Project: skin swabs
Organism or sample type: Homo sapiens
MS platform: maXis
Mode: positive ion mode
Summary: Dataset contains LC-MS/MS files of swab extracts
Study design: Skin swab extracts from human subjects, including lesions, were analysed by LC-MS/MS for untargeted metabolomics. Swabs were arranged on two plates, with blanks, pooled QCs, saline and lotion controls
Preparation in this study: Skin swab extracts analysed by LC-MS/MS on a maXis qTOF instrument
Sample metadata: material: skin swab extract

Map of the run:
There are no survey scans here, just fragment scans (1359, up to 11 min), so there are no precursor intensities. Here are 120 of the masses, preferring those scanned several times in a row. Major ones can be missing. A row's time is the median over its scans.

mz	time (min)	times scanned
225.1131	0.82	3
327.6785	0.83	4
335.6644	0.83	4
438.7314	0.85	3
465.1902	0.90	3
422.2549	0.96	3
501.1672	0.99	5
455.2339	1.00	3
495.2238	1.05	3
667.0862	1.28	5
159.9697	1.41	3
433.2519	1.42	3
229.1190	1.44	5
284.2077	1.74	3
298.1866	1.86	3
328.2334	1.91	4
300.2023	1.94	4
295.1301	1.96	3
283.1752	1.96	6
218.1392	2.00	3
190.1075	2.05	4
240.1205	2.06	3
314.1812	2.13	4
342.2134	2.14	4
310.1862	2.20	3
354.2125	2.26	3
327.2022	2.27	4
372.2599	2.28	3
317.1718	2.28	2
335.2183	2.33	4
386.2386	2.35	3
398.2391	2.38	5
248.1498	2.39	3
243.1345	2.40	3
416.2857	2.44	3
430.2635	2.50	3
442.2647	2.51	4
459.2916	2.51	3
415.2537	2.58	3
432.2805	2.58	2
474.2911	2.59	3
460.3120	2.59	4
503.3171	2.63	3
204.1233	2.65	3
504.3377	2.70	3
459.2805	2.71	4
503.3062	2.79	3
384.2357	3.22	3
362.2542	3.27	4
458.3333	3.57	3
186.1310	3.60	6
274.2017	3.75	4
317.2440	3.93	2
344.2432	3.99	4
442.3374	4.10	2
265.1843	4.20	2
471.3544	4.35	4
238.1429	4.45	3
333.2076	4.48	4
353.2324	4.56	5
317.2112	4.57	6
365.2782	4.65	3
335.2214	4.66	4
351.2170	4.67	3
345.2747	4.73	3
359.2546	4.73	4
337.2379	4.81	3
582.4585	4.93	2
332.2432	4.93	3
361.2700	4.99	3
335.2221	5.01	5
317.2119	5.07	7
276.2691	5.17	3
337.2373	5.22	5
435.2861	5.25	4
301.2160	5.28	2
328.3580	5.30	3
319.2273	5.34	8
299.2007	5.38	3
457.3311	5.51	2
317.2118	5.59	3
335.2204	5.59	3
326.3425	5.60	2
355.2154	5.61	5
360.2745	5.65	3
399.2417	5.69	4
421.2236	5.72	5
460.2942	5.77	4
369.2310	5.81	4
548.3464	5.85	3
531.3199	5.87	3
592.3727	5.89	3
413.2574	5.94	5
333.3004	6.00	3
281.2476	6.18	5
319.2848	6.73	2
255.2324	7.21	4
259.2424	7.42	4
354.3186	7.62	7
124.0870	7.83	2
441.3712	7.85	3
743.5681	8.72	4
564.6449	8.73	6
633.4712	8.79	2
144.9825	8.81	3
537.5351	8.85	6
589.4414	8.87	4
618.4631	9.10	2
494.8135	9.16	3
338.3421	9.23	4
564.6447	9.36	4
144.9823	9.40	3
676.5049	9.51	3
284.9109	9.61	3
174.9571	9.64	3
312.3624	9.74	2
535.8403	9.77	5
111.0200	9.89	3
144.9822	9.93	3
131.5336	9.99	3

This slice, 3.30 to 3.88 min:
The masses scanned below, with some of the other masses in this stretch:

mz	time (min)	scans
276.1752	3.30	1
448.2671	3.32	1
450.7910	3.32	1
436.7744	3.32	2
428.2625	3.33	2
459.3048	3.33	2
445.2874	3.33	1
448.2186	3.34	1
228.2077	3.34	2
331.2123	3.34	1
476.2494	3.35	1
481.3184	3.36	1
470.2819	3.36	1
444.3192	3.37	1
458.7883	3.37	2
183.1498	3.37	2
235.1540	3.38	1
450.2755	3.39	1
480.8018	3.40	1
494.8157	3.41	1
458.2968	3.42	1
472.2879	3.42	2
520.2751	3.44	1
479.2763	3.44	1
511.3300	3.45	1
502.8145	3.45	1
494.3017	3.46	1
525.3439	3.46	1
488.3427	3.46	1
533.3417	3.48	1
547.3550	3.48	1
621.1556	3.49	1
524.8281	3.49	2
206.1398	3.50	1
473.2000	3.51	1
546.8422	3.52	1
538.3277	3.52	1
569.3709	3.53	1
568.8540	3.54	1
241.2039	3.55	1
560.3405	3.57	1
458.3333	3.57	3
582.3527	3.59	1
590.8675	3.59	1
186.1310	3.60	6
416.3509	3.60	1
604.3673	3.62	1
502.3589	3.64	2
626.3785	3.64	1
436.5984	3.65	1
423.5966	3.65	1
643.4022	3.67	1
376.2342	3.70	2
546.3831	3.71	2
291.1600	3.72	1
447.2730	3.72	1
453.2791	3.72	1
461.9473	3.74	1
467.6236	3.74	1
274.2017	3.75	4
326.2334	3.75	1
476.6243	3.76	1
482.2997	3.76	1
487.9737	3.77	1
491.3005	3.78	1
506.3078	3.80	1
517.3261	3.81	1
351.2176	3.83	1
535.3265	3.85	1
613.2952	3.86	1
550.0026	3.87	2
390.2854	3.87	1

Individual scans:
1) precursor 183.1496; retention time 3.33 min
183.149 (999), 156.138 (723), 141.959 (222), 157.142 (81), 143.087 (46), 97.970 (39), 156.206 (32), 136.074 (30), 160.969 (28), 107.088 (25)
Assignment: C10H19N2O+; most likely C10H18N2O as [M+H]+. No structure assigned. This scan alone may not settle the call.
Peak assignments:
  m/z 156.138 C9H18NO+ (HCN lost)
  m/z 183.149 precursor

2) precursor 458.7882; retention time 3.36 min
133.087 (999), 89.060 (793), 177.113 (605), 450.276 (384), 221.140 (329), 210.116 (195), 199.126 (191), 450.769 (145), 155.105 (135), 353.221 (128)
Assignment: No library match. No formula scored well. Fragments with one fitting formula: 89.060 C4H9O2+. Commonly read as 89.060 (polyethylene glycol unit), though other structures fit.

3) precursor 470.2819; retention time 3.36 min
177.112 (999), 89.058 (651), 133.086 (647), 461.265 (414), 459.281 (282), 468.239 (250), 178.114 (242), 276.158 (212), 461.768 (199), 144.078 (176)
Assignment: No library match. No formula scored well. Fragments with one fitting formula: 89.058 C4H9O2+. Commonly read as 89.058 (polyethylene glycol unit), though other structures fit.

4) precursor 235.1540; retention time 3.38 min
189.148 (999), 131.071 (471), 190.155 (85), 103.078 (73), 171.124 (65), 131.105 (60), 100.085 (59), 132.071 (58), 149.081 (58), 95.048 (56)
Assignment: C11H23O5+; most likely C11H22O5 as [M+H]+. No structure assigned.
Peak assignments:
  m/z 95.048 C6H7O+
  m/z 131.071 C6H11O3+ (C5H12O2 lost)
  m/z 131.105 C7H15O2+ (C4H8O3 lost)
  m/z 149.081 C6H13O4+ (C5H10O lost)
  m/z 189.148 C10H21O3+ (CH2O2 lost)

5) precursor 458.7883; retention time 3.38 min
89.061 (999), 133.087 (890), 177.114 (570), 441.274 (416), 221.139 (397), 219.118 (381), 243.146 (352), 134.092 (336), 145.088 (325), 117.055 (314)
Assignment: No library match. No formula scored well. Fragments with one fitting formula: 89.061 C4H9O2+. Commonly read as 89.061 (polyethylene glycol unit), though other structures fit.

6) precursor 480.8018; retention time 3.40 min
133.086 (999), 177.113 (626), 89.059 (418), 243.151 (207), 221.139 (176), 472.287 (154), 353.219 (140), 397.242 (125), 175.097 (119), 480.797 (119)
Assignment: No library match. No formula scored well. Fragments with one fitting formula: 89.059 C4H9O2+. Commonly read as 89.059 (polyethylene glycol unit), though other structures fit.

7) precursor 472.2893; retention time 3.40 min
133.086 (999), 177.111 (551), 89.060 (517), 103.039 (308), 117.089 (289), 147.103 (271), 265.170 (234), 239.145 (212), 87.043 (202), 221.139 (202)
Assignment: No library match. No formula scored well. Fragments with one fitting formula: 89.060 C4H9O2+, 87.043 C4H7O2+. Commonly read as 89.060 (polyethylene glycol unit), though other structures fit.

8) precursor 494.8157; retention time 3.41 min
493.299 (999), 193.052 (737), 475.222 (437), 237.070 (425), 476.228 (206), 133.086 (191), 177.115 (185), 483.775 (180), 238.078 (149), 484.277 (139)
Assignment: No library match. No formula scored well.

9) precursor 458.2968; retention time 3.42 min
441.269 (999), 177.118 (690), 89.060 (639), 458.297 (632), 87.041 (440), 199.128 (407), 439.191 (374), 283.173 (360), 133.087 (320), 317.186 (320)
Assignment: Ion formula probably C20H44NO10+. Some main peaks are unassigned, so the spectrum may be mixed.

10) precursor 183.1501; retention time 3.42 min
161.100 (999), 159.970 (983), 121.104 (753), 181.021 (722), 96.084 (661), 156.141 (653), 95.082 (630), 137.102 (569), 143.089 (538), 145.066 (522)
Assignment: Composition C10H19N2O+; not identified further. This scan alone may not settle the call. Some main peaks are unassigned, so the spectrum may be mixed.

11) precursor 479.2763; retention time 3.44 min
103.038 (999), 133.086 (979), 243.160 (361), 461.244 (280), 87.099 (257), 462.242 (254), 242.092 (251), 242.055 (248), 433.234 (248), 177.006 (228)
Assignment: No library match. No formula scored well. Precursor loses C2H6O to 433.234. Fragments with one fitting formula: 103.038 C4H7O3+.

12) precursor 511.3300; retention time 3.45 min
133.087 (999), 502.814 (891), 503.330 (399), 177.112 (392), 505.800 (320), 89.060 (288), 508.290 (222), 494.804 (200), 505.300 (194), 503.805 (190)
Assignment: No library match. No formula scored well. Fragments with one fitting formula: 89.060 C4H9O2+. Commonly read as 89.060 (polyethylene glycol unit), though other structures fit.

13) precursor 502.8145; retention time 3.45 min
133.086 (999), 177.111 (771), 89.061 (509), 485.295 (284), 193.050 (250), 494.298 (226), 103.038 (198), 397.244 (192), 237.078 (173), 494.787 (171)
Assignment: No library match. No formula scored well. Fragments with one fitting formula: 103.038 C4H7O3+, 89.061 C4H9O2+. Commonly read as 89.061 (polyethylene glycol unit), though other structures fit.

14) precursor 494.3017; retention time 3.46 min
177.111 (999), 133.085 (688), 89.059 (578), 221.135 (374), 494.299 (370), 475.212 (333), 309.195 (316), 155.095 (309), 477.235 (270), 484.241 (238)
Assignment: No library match. No formula scored well. Fragments with one fitting formula: 89.059 C4H9O2+. Commonly read as 89.059 (polyethylene glycol unit), though other structures fit.

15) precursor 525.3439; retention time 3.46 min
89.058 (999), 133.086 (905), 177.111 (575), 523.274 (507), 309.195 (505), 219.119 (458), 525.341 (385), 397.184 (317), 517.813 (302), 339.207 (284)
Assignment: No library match. No formula scored well. Fragments with one fitting formula: 89.058 C4H9O2+. Commonly read as 89.058 (polyethylene glycol unit), though other structures fit.

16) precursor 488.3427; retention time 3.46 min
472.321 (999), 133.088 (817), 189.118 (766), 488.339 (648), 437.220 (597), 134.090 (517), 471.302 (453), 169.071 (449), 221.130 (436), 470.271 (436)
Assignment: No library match. No formula scored well.

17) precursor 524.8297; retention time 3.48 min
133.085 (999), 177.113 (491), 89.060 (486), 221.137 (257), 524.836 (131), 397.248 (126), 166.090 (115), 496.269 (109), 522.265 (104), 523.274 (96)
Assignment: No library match. No formula scored well. Fragments with one fitting formula: 89.060 C4H9O2+. Commonly read as 89.060 (polyethylene glycol unit), though other structures fit.

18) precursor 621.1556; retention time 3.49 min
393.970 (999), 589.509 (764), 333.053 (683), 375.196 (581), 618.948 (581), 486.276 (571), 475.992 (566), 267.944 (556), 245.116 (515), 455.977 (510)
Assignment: Ion formula probably C24H29N8O8S2+. This ion alone may not settle the call.

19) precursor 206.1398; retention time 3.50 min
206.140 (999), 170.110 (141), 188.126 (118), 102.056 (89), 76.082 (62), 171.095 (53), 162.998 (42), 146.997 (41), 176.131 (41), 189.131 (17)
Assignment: Composition C9H20NO4+; not identified further. This scan alone may not settle the call.

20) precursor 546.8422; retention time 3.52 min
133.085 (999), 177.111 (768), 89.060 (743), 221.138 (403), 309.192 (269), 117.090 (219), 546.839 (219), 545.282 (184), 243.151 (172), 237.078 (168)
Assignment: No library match. No formula scored well. Fragments with one fitting formula: 89.060 C4H9O2+. Commonly read as 89.060 (polyethylene glycol unit), though other structures fit.

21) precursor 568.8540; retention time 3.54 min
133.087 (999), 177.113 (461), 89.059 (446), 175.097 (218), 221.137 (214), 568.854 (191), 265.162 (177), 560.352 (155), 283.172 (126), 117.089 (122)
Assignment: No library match. No formula scored well. Fragments with one fitting formula: 89.059 C4H9O2+. Commonly read as 89.059 (polyethylene glycol unit), though other structures fit.

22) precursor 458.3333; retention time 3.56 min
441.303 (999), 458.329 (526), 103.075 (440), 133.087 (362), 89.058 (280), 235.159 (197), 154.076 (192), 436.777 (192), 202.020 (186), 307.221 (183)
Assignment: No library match. No formula scored well. Precursor loses NH3 to 441.303. Fragments with one fitting formula: 89.058 C4H9O2+. Commonly read as 89.058 (polyethylene glycol unit), though other structures fit.

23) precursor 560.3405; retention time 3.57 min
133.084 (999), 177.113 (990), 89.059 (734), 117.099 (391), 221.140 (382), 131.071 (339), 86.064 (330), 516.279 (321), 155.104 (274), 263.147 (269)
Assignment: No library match. Formula candidates: C28H50NO10+, score 0.10. Fragments with one fitting formula: 89.059 C4H9O2+. Commonly read as 89.059 (polyethylene glycol unit), though other structures fit.

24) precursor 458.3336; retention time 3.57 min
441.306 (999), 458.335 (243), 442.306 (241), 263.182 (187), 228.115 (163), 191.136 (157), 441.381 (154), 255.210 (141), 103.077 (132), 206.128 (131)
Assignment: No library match. No formula scored well. Precursor loses NH3 to 441.306.

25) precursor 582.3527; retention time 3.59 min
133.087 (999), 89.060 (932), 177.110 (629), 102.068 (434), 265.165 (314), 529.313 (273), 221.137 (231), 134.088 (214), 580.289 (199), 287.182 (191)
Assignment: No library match. No formula scored well. Fragments with one fitting formula: 89.060 C4H9O2+. Commonly read as 89.060 (polyethylene glycol unit), though other structures fit.

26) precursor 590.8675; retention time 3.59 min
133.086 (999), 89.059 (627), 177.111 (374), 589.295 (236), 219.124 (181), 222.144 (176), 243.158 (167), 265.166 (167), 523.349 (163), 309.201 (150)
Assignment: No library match. No formula scored well. Fragments with one fitting formula: 89.059 C4H9O2+. Commonly read as 89.059 (polyethylene glycol unit), though other structures fit.

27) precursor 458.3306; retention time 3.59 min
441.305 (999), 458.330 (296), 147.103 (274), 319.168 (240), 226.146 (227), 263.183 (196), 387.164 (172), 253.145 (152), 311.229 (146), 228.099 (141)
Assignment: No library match. No formula scored well. Precursor loses NH3 to 441.305.

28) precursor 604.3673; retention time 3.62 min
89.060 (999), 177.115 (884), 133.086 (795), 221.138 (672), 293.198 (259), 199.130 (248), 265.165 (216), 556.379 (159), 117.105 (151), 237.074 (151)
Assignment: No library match. No formula scored well. Fragments with one fitting formula: 89.060 C4H9O2+. Commonly read as 89.060 (polyethylene glycol unit), though other structures fit.

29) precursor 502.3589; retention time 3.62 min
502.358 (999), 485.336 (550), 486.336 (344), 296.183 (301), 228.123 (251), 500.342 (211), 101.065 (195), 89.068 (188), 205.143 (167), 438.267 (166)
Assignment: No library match. Formula candidates: C29H48N3O4+, score 0.16. Precursor loses NH3 to 485.336.

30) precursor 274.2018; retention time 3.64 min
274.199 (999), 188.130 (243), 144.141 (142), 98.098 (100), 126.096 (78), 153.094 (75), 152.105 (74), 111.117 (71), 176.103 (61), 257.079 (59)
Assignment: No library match. No formula scored well. Fragments with one fitting formula: 111.117 C8H15+, 98.098 C6H12N+.

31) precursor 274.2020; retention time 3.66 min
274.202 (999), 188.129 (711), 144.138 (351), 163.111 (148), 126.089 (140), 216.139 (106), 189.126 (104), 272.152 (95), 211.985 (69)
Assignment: Ion formula probably C14H28NO4+. This scan alone may not settle the call.
Peak assignments:
  m/z 144.138 C8H18NO+ (C6H10O3 lost)
  m/z 163.111 C11H15O+
  m/z 188.129 C9H18NO3+ (C5H10O lost)
  m/z 189.126 C13H17O+
  m/z 274.202 precursor

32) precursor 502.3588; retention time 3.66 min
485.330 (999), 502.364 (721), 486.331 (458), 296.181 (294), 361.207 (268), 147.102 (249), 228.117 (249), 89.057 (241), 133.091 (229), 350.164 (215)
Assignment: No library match. No formula scored well. Precursor loses NH3 to 485.330.

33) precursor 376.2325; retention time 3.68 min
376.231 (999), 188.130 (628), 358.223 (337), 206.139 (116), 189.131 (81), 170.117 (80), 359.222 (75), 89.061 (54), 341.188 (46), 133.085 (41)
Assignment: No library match. No formula scored well. Precursor loses H2O to 358.223. Fragments with one fitting formula: 89.061 C4H9O2+.

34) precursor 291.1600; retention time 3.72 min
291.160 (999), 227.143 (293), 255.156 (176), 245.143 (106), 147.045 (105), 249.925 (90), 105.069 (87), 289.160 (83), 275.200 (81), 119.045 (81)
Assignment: Ion formula probably C17H23O4+. This scan alone may not settle the call.

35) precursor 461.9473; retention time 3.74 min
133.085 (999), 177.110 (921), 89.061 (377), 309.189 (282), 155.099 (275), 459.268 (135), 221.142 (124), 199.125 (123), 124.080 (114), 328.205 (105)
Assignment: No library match. No formula scored well. Fragments with one fitting formula: 89.061 C4H9O2+. Commonly read as 89.061 (polyethylene glycol unit), though other structures fit.

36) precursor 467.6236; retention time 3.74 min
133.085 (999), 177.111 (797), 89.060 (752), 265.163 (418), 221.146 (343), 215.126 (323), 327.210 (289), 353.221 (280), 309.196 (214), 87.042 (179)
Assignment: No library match. No formula scored well. Fragments with one fitting formula: 89.060 C4H9O2+, 87.042 C4H7O2+. Commonly read as 89.060 (polyethylene glycol unit), though other structures fit.

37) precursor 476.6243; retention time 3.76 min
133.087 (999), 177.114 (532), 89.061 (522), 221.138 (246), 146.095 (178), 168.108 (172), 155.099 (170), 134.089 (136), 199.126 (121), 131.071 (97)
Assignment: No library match. No formula scored well. Fragments with one fitting formula: 89.061 C4H9O2+. Commonly read as 89.061 (polyethylene glycol unit), though other structures fit.

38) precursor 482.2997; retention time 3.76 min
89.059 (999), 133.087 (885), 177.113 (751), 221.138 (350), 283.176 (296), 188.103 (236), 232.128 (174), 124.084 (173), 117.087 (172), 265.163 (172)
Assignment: Ion formula probably C22H44NO10+. The call may need more than this one scan.
Peak assignments:
  m/z 89.059 C4H9O2+
  m/z 133.087 C6H13O3+
  m/z 177.113 C8H17O4+
  m/z 221.138 C10H21O5+
  m/z 265.163 C12H25O6+
  m/z 283.176 C12H27O7+ (C10H17NO3 lost)

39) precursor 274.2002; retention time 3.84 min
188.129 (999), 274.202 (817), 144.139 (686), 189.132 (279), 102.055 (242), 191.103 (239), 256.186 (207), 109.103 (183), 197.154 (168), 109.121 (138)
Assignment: Ion formula probably C14H28NO4+.
Peak assignments:
  m/z 102.055 C4H8NO2+ (C10H20O2 lost)
  m/z 109.103 C8H13+ (C6H15NO4 lost)
  m/z 144.139 C8H18NO+ (C6H10O3 lost)
  m/z 188.129 C9H18NO3+ (C5H10O lost)
  m/z 197.154 C12H21O2+ (C2H7NO2 lost)
  m/z 274.202 precursor

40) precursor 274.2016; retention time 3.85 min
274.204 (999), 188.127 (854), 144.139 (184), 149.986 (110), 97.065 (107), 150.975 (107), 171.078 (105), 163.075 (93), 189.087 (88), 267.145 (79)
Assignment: Ion formula probably C14H28NO4+. This scan alone may not settle the call.
Peak assignments:
  m/z 97.065 C6H9O+ (C8H19NO3 lost)
  m/z 144.139 C8H18NO+ (C6H10O3 lost)
  m/z 188.127 C9H18NO3+ (C5H10O lost)
  m/z 274.204 precursor

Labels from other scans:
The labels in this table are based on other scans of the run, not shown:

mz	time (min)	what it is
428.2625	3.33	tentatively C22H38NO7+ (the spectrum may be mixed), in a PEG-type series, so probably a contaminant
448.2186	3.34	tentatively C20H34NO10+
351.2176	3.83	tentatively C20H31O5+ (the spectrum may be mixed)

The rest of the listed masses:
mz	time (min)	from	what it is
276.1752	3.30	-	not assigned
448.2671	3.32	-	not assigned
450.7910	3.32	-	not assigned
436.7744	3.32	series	probably a PEG-type polymer or detergent, in a series 44.026 Da apart in neutral mass
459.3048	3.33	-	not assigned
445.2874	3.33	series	probably a PEG-type polymer or detergent, in a series 44.026 Da apart in neutral mass
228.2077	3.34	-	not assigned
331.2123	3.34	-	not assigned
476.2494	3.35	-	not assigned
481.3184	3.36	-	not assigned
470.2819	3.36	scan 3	not assigned
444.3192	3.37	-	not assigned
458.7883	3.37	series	probably a PEG-type polymer or detergent, in a series 44.026 Da apart in neutral mass
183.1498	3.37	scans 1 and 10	probably C10H18N2O [M+H]+
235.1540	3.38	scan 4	probably C11H22O5 [M+H]+
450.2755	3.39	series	probably a PEG-type polymer or detergent, in a series 44.026 Da apart in neutral mass
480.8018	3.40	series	probably a PEG-type polymer or detergent, in a series 44.026 Da apart in neutral mass
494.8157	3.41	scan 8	not assigned
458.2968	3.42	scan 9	tentatively C20H44NO10+ (the spectrum may be mixed)
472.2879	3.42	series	probably a PEG-type polymer or detergent, in a series 44.026 Da apart in neutral mass
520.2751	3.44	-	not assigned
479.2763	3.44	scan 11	not assigned
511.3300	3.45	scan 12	not assigned
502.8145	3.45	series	probably a PEG-type polymer or detergent, in a series 44.026 Da apart in neutral mass
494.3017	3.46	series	probably a PEG-type polymer or detergent, in a series 44.026 Da apart in neutral mass
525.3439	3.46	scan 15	not assigned
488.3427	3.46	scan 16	not assigned
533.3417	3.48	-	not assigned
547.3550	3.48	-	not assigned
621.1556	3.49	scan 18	tentatively C24H29N8O8S2+
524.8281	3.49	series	probably a PEG-type polymer or detergent, in a series 44.026 Da apart in neutral mass
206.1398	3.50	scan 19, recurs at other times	probably C9H20NO4+ (perhaps background, or a peak's tail)
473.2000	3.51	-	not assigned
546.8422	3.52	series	probably a PEG-type polymer or detergent, in a series 44.026 Da apart in neutral mass
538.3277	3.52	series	probably a PEG-type polymer or detergent, in a series 44.026 Da apart in neutral mass
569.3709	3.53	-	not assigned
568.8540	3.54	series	probably a PEG-type polymer or detergent, in a series 44.026 Da apart in neutral mass
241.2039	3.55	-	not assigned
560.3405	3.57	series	probably a PEG-type polymer or detergent, in a series 44.026 Da apart in neutral mass
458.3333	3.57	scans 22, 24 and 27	not assigned
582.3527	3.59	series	probably a PEG-type polymer or detergent, in a series 44.026 Da apart in neutral mass
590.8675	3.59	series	probably a PEG-type polymer or detergent, in a series 44.026 Da apart in neutral mass
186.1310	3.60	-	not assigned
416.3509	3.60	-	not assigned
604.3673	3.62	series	probably a PEG-type polymer or detergent, in a series 44.026 Da apart in neutral mass
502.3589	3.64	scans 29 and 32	not assigned
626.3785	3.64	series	probably a PEG-type polymer or detergent, in a series 44.026 Da apart in neutral mass
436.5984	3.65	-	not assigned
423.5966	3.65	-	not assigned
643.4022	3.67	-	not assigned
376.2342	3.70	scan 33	not assigned
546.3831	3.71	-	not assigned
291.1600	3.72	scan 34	tentatively C17H23O4+
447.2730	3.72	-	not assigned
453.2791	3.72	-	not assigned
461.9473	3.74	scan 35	not assigned
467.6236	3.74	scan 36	not assigned
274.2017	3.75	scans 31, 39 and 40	tentatively C14H28NO4+
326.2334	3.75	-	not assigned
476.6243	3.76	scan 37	not assigned
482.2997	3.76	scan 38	tentatively C22H44NO10+
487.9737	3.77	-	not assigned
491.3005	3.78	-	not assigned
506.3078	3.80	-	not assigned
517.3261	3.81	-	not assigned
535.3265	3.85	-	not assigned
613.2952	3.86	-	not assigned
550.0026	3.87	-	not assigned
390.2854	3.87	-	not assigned